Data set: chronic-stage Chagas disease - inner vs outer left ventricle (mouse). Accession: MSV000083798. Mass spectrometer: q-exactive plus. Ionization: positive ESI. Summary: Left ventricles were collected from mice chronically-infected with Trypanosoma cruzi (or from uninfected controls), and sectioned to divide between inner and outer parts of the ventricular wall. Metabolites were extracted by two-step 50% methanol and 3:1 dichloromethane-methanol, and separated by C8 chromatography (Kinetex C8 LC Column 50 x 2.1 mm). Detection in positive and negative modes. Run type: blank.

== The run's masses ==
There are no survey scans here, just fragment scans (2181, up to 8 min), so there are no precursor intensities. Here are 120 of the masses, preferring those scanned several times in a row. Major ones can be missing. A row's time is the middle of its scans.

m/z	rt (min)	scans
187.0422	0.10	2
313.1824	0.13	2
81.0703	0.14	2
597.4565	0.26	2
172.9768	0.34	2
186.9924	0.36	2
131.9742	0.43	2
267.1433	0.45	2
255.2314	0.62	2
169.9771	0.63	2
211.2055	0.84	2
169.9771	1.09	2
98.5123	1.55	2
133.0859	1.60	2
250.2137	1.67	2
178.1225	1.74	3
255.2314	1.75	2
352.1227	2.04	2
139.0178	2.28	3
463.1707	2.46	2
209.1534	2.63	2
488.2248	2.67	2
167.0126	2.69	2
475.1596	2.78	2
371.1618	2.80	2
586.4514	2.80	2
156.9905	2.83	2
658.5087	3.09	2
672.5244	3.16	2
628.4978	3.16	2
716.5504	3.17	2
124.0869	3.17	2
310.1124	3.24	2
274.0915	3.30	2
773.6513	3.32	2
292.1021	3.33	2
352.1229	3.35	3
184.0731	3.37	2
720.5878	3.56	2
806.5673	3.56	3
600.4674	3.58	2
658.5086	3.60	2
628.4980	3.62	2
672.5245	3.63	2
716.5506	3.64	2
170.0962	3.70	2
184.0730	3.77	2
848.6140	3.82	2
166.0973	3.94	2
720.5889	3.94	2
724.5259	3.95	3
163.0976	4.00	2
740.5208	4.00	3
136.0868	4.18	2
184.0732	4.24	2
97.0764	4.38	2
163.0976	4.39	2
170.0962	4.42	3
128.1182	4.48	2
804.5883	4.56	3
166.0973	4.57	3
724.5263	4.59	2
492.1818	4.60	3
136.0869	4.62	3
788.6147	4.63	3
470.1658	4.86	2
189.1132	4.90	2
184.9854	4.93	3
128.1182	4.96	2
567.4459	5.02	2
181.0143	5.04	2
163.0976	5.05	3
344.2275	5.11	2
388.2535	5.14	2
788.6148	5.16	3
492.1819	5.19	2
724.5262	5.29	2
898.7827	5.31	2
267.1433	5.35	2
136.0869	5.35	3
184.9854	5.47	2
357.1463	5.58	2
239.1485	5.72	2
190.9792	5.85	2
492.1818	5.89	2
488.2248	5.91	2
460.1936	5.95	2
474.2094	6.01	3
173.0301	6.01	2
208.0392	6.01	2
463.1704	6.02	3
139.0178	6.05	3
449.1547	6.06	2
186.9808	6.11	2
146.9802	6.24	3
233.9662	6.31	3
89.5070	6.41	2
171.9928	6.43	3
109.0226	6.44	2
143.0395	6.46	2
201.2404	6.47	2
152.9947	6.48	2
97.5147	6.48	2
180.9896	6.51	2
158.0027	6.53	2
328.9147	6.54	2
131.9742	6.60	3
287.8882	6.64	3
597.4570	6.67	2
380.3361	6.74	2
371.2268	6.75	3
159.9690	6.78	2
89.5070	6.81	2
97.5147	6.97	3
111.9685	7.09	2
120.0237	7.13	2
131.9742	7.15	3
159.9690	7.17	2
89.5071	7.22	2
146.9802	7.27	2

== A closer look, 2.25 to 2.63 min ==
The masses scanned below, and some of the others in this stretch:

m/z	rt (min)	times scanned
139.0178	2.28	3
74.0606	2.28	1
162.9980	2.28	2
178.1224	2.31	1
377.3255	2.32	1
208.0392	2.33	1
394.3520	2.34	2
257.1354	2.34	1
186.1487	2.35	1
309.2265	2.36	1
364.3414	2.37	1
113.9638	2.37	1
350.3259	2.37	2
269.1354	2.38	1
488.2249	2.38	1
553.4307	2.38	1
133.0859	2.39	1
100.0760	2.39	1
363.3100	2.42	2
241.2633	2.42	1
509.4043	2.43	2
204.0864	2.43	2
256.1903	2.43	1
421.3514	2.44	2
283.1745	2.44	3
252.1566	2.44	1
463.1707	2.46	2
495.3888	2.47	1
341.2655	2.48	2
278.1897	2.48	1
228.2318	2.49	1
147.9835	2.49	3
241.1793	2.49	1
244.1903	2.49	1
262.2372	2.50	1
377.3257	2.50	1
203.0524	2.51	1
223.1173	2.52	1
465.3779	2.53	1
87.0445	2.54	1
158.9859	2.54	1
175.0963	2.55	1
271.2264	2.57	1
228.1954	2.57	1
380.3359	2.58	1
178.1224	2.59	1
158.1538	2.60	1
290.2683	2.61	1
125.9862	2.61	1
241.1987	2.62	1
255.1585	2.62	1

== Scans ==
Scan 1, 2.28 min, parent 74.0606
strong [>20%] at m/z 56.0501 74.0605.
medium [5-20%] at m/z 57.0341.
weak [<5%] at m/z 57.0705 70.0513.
Best ion formula, uncertain: C3H8NO+.
Ranked candidates for C3H7NO [M+H]+: 2-aminoprop-2-en-1-ol, C=C(N)CO 15% | N-Methylacetamide, CNC(C)=O 11% | Propanamide, CCC(N)=O 9% | 3-aminoprop-2-en-1-ol, NC=CCO 8% | Aminoacetone, CC(=O)CN 7% | something else 50%
Annotated peaks: 74.0605 C3H8NO+ precursor | 57.0341 C3H5O+ loss of NH3 | 56.0501 C3H6N+ loss of H2O

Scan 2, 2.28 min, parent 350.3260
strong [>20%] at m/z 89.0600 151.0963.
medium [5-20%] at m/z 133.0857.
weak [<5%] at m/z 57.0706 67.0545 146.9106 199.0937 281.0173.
[M+NH4]+ of C19H40O4; a weak lead is 2-[2-(2-tridecoxyethoxy)ethoxy]ethanol, CCCCCCCCCCCCCOCCOCCOCCO or something close to it. Class: Organooxygen compounds.
Ranked candidates for C19H40O4 [M+NH4]+: 2-[2-(2-tridecoxyethoxy)ethoxy]ethanol, CCCCCCCCCCCCCOCCOCCOCCO 31% | 2-[2-(2-tridecan-2-yloxyethoxy)ethoxy]ethanol, CCCCCCCCCCCC(C)OCCOCCOCCO 9% | something else 60%
Annotated peaks: 151.0963 C6H15O4+ loss of C13H29N

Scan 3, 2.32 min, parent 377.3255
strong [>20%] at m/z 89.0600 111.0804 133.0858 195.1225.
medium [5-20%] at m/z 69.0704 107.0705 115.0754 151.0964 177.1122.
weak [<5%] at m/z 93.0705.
[M+H]+ of C21H44O5; a weak lead is 2-[2-[2-(2-tridecoxyethoxy)ethoxy]ethoxy]ethanol, CCCCCCCCCCCCCOCCOCCOCCOCCO or something close to it. Class: Organooxygen compounds.
Ranked candidates for C21H44O5 [M+H]+: 2-[2-[2-(2-tridecoxyethoxy)ethoxy]ethoxy]ethanol, CCCCCCCCCCCCCOCCOCCOCCOCCO 35% | something else 65%
Annotated peaks: 195.1225 C8H19O5+ loss of C13H26 | 151.0964 C6H15O4+ | 115.0754 C6H11O2+ | 111.0804 C7H11O+ | 107.0705 C4H11O3+ | 93.0705 C7H9+ | 69.0704 C5H9+

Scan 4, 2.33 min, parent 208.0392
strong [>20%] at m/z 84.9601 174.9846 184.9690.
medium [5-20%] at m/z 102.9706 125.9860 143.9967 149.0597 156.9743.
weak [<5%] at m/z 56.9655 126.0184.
Reads as inorganic or metal-containing ion.

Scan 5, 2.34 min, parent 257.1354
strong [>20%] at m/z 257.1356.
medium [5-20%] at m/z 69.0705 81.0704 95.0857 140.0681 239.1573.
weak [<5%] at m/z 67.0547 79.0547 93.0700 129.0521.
Small ions: 95.0857 C7H11+, 93.0700 C7H9+, 81.0704 C6H9+, 79.0547 C6H7+, 69.0705 C5H9+, 67.0547 C5H7+.

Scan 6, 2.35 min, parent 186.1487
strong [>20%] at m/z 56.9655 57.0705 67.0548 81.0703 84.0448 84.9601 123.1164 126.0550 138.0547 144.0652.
Composition C10H20NO2+; not identified further.
Annotated peaks: 123.1164 C9H15+ loss of CH5NO2 | 84.0448 C4H6NO+ loss of C6H14O | 81.0703 C6H9+ loss of C4H11NO2 | 67.0548 C5H7+ loss of C5H13NO2 | 57.0705 C4H9+ loss of C6H11NO2

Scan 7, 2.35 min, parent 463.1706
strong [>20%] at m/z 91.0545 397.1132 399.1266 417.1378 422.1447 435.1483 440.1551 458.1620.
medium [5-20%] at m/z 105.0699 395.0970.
Small ions: 105.0699 C8H9+, 91.0545 C7H7+. Possible markers: 91.0545 (benzyl or tropylium).

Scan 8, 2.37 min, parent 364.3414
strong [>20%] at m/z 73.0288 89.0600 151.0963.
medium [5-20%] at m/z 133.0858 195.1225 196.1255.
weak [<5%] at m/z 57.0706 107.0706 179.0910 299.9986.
Likely formula C20H42O4 ([M+NH4]+, ion C20H46NO4+).
Ranked candidates for C20H42O4 [M+NH4]+: 2-[2-(2-tetradecoxyethoxy)ethoxy]ethanol, CCCCCCCCCCCCCCOCCOCCOCCO 51% | 2-[2-(2-tetradecan-2-yloxyethoxy)ethoxy]ethanol, CCCCCCCCCCCCC(C)OCCOCCOCCO 5% | something else 44%
Annotated peaks: 151.0963 C6H15O4+ | 73.0288 C3H5O2+

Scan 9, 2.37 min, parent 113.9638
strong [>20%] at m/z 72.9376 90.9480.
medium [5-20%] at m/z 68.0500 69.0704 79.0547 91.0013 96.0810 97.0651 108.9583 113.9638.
Reads as iron adduct ion (FeC2H4NO+).

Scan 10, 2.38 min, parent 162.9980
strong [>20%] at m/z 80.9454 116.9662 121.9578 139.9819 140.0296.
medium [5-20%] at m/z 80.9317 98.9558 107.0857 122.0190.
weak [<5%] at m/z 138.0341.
Reads as inorganic or metal-containing ion. This scan alone may not settle the call.

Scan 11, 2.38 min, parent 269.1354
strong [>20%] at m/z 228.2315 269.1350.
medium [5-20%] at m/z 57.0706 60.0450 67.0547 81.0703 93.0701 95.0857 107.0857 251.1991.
Best ion formula, uncertain: C12H22NaO5+.
Annotated peaks: 269.1350 C12H22NaO5+ precursor | 107.0857 C8H11+ | 95.0857 C7H11+ loss of C5H11NaO5 | 93.0701 C7H9+ | 81.0703 C6H9+ loss of C6H13NaO5 | 67.0547 C5H7+ | 57.0706 C4H9+

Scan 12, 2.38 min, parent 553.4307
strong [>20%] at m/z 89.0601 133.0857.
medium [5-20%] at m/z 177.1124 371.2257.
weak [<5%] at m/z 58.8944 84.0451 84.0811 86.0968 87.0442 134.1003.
Likely formula C29H60O9 ([M+H]+, ion C29H61O9+).
Ranked candidates for C29H60O9 [M+H]+: CCCCCCCCCCCC(C)OCCOCCOCCOCCOCCOCCOCCOCCO 14% | CCCCCCCCCCCCCOCCOCCOCCOCCOCCOCCOCCOCCO 11% | something else 75%
Annotated peaks: 177.1124 C8H17O4+ | 133.0857 C6H13O3+ | 89.0601 C4H9O2+

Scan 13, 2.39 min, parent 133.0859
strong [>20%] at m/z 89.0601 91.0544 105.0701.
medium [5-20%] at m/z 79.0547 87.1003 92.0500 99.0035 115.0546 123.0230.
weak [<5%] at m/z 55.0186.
Composition C6H13O3+; not identified further. Possibly formed in the source. Some main peaks are unassigned, so the spectrum may be mixed.

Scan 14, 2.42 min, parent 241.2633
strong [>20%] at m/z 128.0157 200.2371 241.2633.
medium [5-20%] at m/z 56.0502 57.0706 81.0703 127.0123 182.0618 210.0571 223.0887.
Small ions: 57.0706 C4H9+.

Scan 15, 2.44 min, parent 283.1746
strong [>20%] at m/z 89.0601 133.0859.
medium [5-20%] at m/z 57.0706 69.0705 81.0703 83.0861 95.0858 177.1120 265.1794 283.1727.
Tentative: Hexaethylene glycol (C12H26O7, [M+H]+), C(COCCO)OCCOCCOCCOCCO, or a close isomer.
Annotated peaks: 283.1727 C12H27O7+ precursor | 177.1120 C8H17O4+ loss of C4H10O3 | 133.0859 C6H13O3+ loss of C6H14O4 | 89.0601 C4H9O2+ loss of C8H18O5

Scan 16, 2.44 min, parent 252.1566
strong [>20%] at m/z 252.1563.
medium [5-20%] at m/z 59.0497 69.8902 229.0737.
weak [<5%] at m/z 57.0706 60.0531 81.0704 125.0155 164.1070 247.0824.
Composition C12H23NNaO3+; not identified further. This ion alone may not settle the call.

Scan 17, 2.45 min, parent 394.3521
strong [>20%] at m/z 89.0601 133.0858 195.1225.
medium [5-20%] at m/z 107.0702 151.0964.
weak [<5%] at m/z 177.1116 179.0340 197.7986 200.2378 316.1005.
Likely formula C21H44O5 ([M+NH4]+, ion C21H48NO5+).
Ranked candidates for C21H44O5 [M+NH4]+: 2-[2-[2-(2-tridecoxyethoxy)ethoxy]ethoxy]ethanol, CCCCCCCCCCCCCOCCOCCOCCOCCO 9% | 2-[2-[2-(2-tridecan-7-yloxyethoxy)ethoxy]ethoxy]ethanol, CCCCCCC(CCCCCC)OCCOCCOCCOCCO 6% | CCCCCCCCCCCC(C)OCCOCCOCCOCCO (in silico) 4% | something else 81%
Annotated peaks: 195.1225 C8H19O5+ loss of C13H29N | 151.0964 C6H15O4+ | 107.0702 C4H11O3+

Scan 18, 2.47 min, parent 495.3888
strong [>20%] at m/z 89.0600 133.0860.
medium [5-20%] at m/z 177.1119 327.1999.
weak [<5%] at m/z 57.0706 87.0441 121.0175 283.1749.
Likely formula C26H54O8 ([M+H]+, ion C26H55O8+). Class: Organooxygen compounds.
Ranked candidates for C26H54O8 [M+H]+: Dodecylheptaglycol, CCCCCCCCCCCCOCCOCCOCCOCCOCCOCCOCCO 37% | CCCCCCCC(CCCC)OCCOCCOCCOCCOCCOCCOCCO 4% | CCCCCCCCCCC(C)OCCOCCOCCOCCOCCOCCOCCO (in silico) 3% | something else 56%
Annotated peaks: 283.1749 C12H27O7+ | 177.1119 C8H17O4+ | 133.0860 C6H13O3+ | 89.0600 C4H9O2+

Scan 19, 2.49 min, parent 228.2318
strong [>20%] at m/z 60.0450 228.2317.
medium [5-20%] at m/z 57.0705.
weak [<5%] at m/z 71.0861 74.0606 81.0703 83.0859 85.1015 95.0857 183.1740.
Likely formula C14H29NO ([M+H]+, ion C14H30NO+).
Ranked candidates for C14H29NO [M+H]+: N-dodecylacetamide, CCCCCCCCCCCCNC(C)=O 31% | something else 69%
Annotated peaks: 228.2317 C14H30NO+ precursor | 95.0857 C7H11+ | 85.1015 C6H13+ loss of C8H17NO | 71.0861 C5H11+ loss of C9H19NO | 60.0450 C2H6NO+ loss of C12H24 | 57.0705 C4H9+ loss of C10H21NO

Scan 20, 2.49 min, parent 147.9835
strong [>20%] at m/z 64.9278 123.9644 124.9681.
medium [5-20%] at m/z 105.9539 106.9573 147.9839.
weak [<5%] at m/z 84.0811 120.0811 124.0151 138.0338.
Reads as inorganic or metal-containing ion.

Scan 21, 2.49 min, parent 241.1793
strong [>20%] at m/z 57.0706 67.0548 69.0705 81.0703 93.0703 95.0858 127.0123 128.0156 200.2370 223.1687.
Best ion formula, uncertain: C14H25O3+.
Annotated peaks: 223.1687 C14H23O2+ loss of H2O | 95.0858 C7H11+ loss of C7H14O3 | 93.0703 C7H9+ loss of C7H16O3 | 81.0703 C6H9+ loss of C8H16O3 | 69.0705 C5H9+ loss of C9H16O3 | 67.0548 C5H7+ loss of C9H18O3 | 57.0706 C4H9+ loss of C10H16O3

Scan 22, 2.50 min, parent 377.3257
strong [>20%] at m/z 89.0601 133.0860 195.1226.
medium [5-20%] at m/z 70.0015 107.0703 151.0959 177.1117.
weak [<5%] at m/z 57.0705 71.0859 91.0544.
Likely formula C21H44O5 ([M+H]+, ion C21H45O5+). Class: Organooxygen compounds.
Ranked candidates for C21H44O5 [M+H]+: 2-[2-[2-(2-tridecoxyethoxy)ethoxy]ethoxy]ethanol, CCCCCCCCCCCCCOCCOCCOCCOCCO 46% | 2-[2-[2-[2-(11-methyldodecoxy)ethoxy]ethoxy]ethoxy]ethanol, CC(C)CCCCCCCCCCOCCOCCOCCOCCO 3% | something else 51%
Annotated peaks: 195.1226 C8H19O5+ loss of C13H26 | 151.0959 C6H15O4+ | 107.0703 C4H11O3+

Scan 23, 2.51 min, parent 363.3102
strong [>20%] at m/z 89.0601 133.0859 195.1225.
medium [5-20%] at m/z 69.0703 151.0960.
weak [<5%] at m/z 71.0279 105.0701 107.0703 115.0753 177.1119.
Likely formula C20H42O5 ([M+H]+, ion C20H43O5+).
Annotated peaks: 195.1225 C8H19O5+ loss of C12H24 | 151.0960 C6H15O4+ | 115.0753 C6H11O2+ | 69.0703 C5H9+

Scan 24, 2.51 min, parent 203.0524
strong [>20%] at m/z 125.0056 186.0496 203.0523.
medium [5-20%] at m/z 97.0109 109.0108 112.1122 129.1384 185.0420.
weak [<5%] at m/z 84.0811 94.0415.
[M+H]+ of C12H10OS, probably Diphenylsulfoxide, [O-][S+](c1ccccc1)c1ccccc1.
Ranked candidates for C12H10OS [M+H]+: Diphenylsulfoxide, [O-][S+](c1ccccc1)c1ccccc1 72% | something else 28%
Annotated peaks: 203.0523 C12H11OS+ precursor | 186.0496 C12H10S+• | 185.0420 C12H9S+ loss of H2O | 125.0056 C6H5OS+ from *[S+]([O-])c1ccccc1 | 109.0108 C6H5S+ loss of C6H6O | 97.0109 C5H5S+ loss of C7H6O

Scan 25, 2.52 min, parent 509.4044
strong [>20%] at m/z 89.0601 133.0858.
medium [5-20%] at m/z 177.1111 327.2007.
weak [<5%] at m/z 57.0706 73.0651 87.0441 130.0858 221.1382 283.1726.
Likely formula C27H56O8 ([M+H]+, ion C27H57O8+).
Ranked candidates for C27H56O8 [M+H]+: CCCCCCCCCCCCCOCCOCCOCCOCCOCCOCCOCCO 17% | CCCCCCCCCCCC(C)OCCOCCOCCOCCOCCOCCOCCO (in silico) 8% | CC(C)CCCCCCCCCCOCCOCCOCCOCCOCCOCCOCCO 4% | something else 71%
Annotated peaks: 327.2007 C14H31O8+ loss of C13H26

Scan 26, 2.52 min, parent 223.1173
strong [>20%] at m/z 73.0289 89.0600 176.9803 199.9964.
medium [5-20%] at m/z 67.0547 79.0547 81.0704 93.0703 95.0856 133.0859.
Tentatively 2-[2-[2-(2-hydroxyethoxy)ethoxy]ethoxy]ethyl formate, O=COCCOCCOCCOCCO (C9H18O6, [M+H]+).
Ranked candidates for C9H18O6 [M+H]+: 2-[2-[2-(2-hydroxyethoxy)ethoxy]ethoxy]ethyl formate, O=COCCOCCOCCOCCO 69% | something else 31%
Annotated peaks: 133.0859 C6H13O3+ loss of C3H6O3 | 95.0856 C7H11+ | 93.0703 C7H9+ | 89.0600 C4H9O2+ loss of C5H10O4 | 81.0704 C6H9+ | 79.0547 C6H7+ | 73.0289 C3H5O2+ loss of C6H14O4 | 67.0547 C5H7+

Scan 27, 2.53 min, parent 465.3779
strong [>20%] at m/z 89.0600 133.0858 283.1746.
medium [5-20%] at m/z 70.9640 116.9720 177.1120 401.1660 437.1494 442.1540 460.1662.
Best ion formula, uncertain: C25H53O7+. This ion alone may not settle the call.
Annotated peaks: 283.1746 C12H27O7+ loss of C13H26

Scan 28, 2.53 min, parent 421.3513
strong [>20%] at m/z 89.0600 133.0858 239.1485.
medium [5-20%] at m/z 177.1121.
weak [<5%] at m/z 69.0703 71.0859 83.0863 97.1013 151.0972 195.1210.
Likely formula C23H48O6 ([M+H]+, ion C23H49O6+).
Ranked candidates for C23H48O6 [M+H]+: 2-[2-[2-[2-(2-tridecoxyethoxy)ethoxy]ethoxy]ethoxy]ethanol, CCCCCCCCCCCCCOCCOCCOCCOCCOCCO 16% | CCCCCCCCCCCC(C)OCCOCCOCCOCCOCCO (in silico) 8% | something else 76%
Annotated peaks: 239.1485 C10H23O6+ loss of C13H26

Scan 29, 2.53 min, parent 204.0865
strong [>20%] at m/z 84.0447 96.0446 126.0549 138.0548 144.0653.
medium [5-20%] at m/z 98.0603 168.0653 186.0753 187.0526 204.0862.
[M+H-H2O]+, C8H15NO6, CC(=O)NC1C(O)OC(CO)C(O)C1O, N-acetylglucosamine [level 2] The spectrum does not separate it from N-Acetyl-D-Mannosamine (CC(=O)NC(C=O)C(O)C(O)C(O)CO).
Annotated peaks: 204.0862 C8H14NO5+ precursor | 168.0653 C8H10NO3+ loss of 2 H2O | 144.0653 C6H10NO3+ loss of C2H4O2 | 138.0548 C7H8NO2+ | 126.0549 C6H8NO2+ loss of C2H6O3 | 98.0603 C5H8NO+ loss of C3H6O4 | 96.0446 C5H6NO+ loss of C3H8O4 | 84.0447 C4H6NO+ loss of C4H8O4

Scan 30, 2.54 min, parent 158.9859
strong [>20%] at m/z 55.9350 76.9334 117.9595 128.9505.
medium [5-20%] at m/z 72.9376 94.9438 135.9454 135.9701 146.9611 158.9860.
Reads as inorganic or metal-containing ion.

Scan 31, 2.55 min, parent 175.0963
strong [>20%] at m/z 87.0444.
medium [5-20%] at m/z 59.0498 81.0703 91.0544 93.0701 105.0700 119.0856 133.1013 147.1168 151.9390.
Likely formula C8H14O4 ([M+H]+, ion C8H15O4+).
Annotated peaks: 93.0701 C7H9+ | 91.0544 C7H7+ | 87.0444 C4H7O2+ loss of C4H8O2 | 81.0703 C6H9+ loss of C2H6O4 | 59.0498 C3H7O+ loss of C5H8O3

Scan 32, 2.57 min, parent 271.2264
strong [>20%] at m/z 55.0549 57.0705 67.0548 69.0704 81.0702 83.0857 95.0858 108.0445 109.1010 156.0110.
Composition C16H31O3+; not identified further.
Annotated peaks: 109.1010 C8H13+ loss of C8H18O3 | 95.0858 C7H11+ loss of C9H20O3 | 83.0857 C6H11+ loss of C10H20O3 | 81.0702 C6H9+ loss of C10H22O3 | 69.0704 C5H9+ | 67.0548 C5H7+ | 57.0705 C4H9+ | 55.0549 C4H7+

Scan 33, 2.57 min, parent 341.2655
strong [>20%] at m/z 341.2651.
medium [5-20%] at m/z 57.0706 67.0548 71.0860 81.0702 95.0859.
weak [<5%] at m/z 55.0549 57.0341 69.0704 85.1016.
Tentative formulas, best first: C18H38NaO4+, score 0.13. Small ions: 95.0859 C7H11+, 85.1016 C6H13+, 81.0702 C6H9+, 71.0860 C5H11+, 69.0704 C5H9+, 67.0548 C5H7+, 57.0706 C4H9+, 57.0341 C3H5O+, 55.0549 C4H7+.

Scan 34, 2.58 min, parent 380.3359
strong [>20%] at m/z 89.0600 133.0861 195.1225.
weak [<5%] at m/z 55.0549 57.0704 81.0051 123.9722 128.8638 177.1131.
[M+NH4]+ of C20H42O5; a weak lead is 3,6,9,12-Tetraoxatetracosan-1-ol, CCCCCCCCCCCCOCCOCCOCCOCCO or something close to it.
Annotated peaks: 195.1225 C8H19O5+ loss of C12H27N | 57.0704 C4H9+

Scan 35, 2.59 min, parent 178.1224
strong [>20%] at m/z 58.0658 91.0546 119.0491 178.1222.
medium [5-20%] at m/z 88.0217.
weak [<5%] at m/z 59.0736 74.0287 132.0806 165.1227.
Composition C11H16NO+; not identified further. Class: Benzene and substituted derivatives.
Ranked candidates for C11H16NO [M]+: (3-formylphenyl)methyl-trimethylazanium, C[N+](C)(C)Cc1cccc(C=O)c1 28% | (2-formylphenyl)methyl-trimethylazanium, C[N+](C)(C)Cc1ccccc1C=O 27% | trimethyl(phenacyl)azanium, C[N+](C)(C)CC(=O)c1ccccc1 16% | (4-formylphenyl)methyl-trimethylazanium, C[N+](C)(C)Cc1ccc(C=O)cc1 4% | something else 25%
Annotated peaks: 178.1222 C11H16NO+ precursor | 119.0491 C8H7O+ loss of C3H9N | 91.0546 C7H7+ loss of C4H9NO | 58.0658 C3H8N+ loss of C8H8O

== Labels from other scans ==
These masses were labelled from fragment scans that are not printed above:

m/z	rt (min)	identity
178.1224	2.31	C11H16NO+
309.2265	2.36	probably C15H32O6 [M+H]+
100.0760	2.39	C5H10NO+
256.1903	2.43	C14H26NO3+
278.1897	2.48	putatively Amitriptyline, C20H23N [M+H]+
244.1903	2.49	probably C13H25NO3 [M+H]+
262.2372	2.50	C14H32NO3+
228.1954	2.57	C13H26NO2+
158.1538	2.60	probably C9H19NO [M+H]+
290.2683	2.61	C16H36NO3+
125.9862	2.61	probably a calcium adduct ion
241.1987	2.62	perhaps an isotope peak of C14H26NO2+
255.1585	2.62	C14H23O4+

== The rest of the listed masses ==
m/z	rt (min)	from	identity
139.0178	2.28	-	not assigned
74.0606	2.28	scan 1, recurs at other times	tentatively C3H8NO+ (perhaps background, or a peak's tail)
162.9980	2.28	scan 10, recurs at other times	probably an inorganic or metal-containing ion (perhaps background, or a peak's tail)
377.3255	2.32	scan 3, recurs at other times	tentatively 2-[2-[2-(2-tridecoxyethoxy)ethoxy]ethoxy]ethanol or an isomer, C21H44O5 [M+H]+, usually a lab contaminant (perhaps background, or a peak's tail)
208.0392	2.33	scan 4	probably an inorganic or metal-containing ion
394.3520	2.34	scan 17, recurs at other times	probably C21H44O5 [M+NH4]+ (perhaps background, or a peak's tail)
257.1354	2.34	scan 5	not assigned
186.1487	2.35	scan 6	C10H20NO2+
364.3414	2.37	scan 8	probably C20H42O4 [M+NH4]+
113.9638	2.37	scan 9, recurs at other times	probably an iron adduct ion (perhaps background, or a peak's tail)
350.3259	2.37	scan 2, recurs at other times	tentatively 2-[2-(2-tridecoxyethoxy)ethoxy]ethanol or an isomer, C19H40O4 [M+NH4]+, usually a lab contaminant (perhaps background, or a peak's tail)
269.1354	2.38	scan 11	tentatively C12H22NaO5+
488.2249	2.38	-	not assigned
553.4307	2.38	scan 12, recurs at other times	probably C29H60O9 [M+H]+ (perhaps background, or a peak's tail)
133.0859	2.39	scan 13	probably C6H13O3+ (the spectrum may be mixed)
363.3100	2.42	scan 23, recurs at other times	probably C20H42O5 [M+H]+ (perhaps background, or a peak's tail)
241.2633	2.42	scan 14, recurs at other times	not assigned (perhaps background, or a peak's tail)
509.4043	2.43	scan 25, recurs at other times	probably C27H56O8 [M+H]+ (perhaps background, or a peak's tail)
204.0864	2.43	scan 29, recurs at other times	putatively N-acetylglucosamine or an isomer, C8H15NO6 [M+H-H2O]+ (perhaps background, or a peak's tail)
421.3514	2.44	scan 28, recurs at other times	probably C23H48O6 [M+H]+ (perhaps background, or a peak's tail)
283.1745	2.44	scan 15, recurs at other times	tentatively Hexaethylene glycol or an isomer, C12H26O7 [M+H]+, usually a lab contaminant (perhaps background, or a peak's tail)
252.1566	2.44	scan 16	probably C12H23NNaO3+
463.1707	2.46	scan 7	not assigned
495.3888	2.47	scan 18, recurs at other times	probably C26H54O8 [M+H]+ (perhaps background, or a peak's tail)
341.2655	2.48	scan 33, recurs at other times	not assigned (perhaps background, or a peak's tail)
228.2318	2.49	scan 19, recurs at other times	probably C14H29NO [M+H]+ (perhaps background, or a peak's tail)
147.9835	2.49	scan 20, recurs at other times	probably an inorganic or metal-containing ion (perhaps background, or a peak's tail)
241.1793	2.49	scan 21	tentatively C14H25O3+
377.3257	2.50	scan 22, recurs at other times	probably C21H44O5 [M+H]+ (perhaps background, or a peak's tail)
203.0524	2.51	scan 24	likely Diphenylsulfoxide, C12H10OS [M+H]+, usually a lab contaminant
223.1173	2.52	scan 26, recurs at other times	tentatively 2-[2-[2-(2-hydroxyethoxy)ethoxy]ethoxy]ethyl formate, C9H18O6 [M+H]+, usually a lab contaminant (perhaps background, or a peak's tail)
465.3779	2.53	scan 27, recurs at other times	tentatively C25H53O7+ (perhaps background, or a peak's tail)
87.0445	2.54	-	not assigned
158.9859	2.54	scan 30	probably an inorganic or metal-containing ion
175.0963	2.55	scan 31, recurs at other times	probably C8H14O4 [M+H]+ (perhaps background, or a peak's tail)
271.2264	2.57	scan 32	C16H31O3+
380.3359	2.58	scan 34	tentatively 3,6,9,12-Tetraoxatetracosan-1-ol or an isomer, C20H42O5 [M+NH4]+, usually a lab contaminant
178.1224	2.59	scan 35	C11H16NO+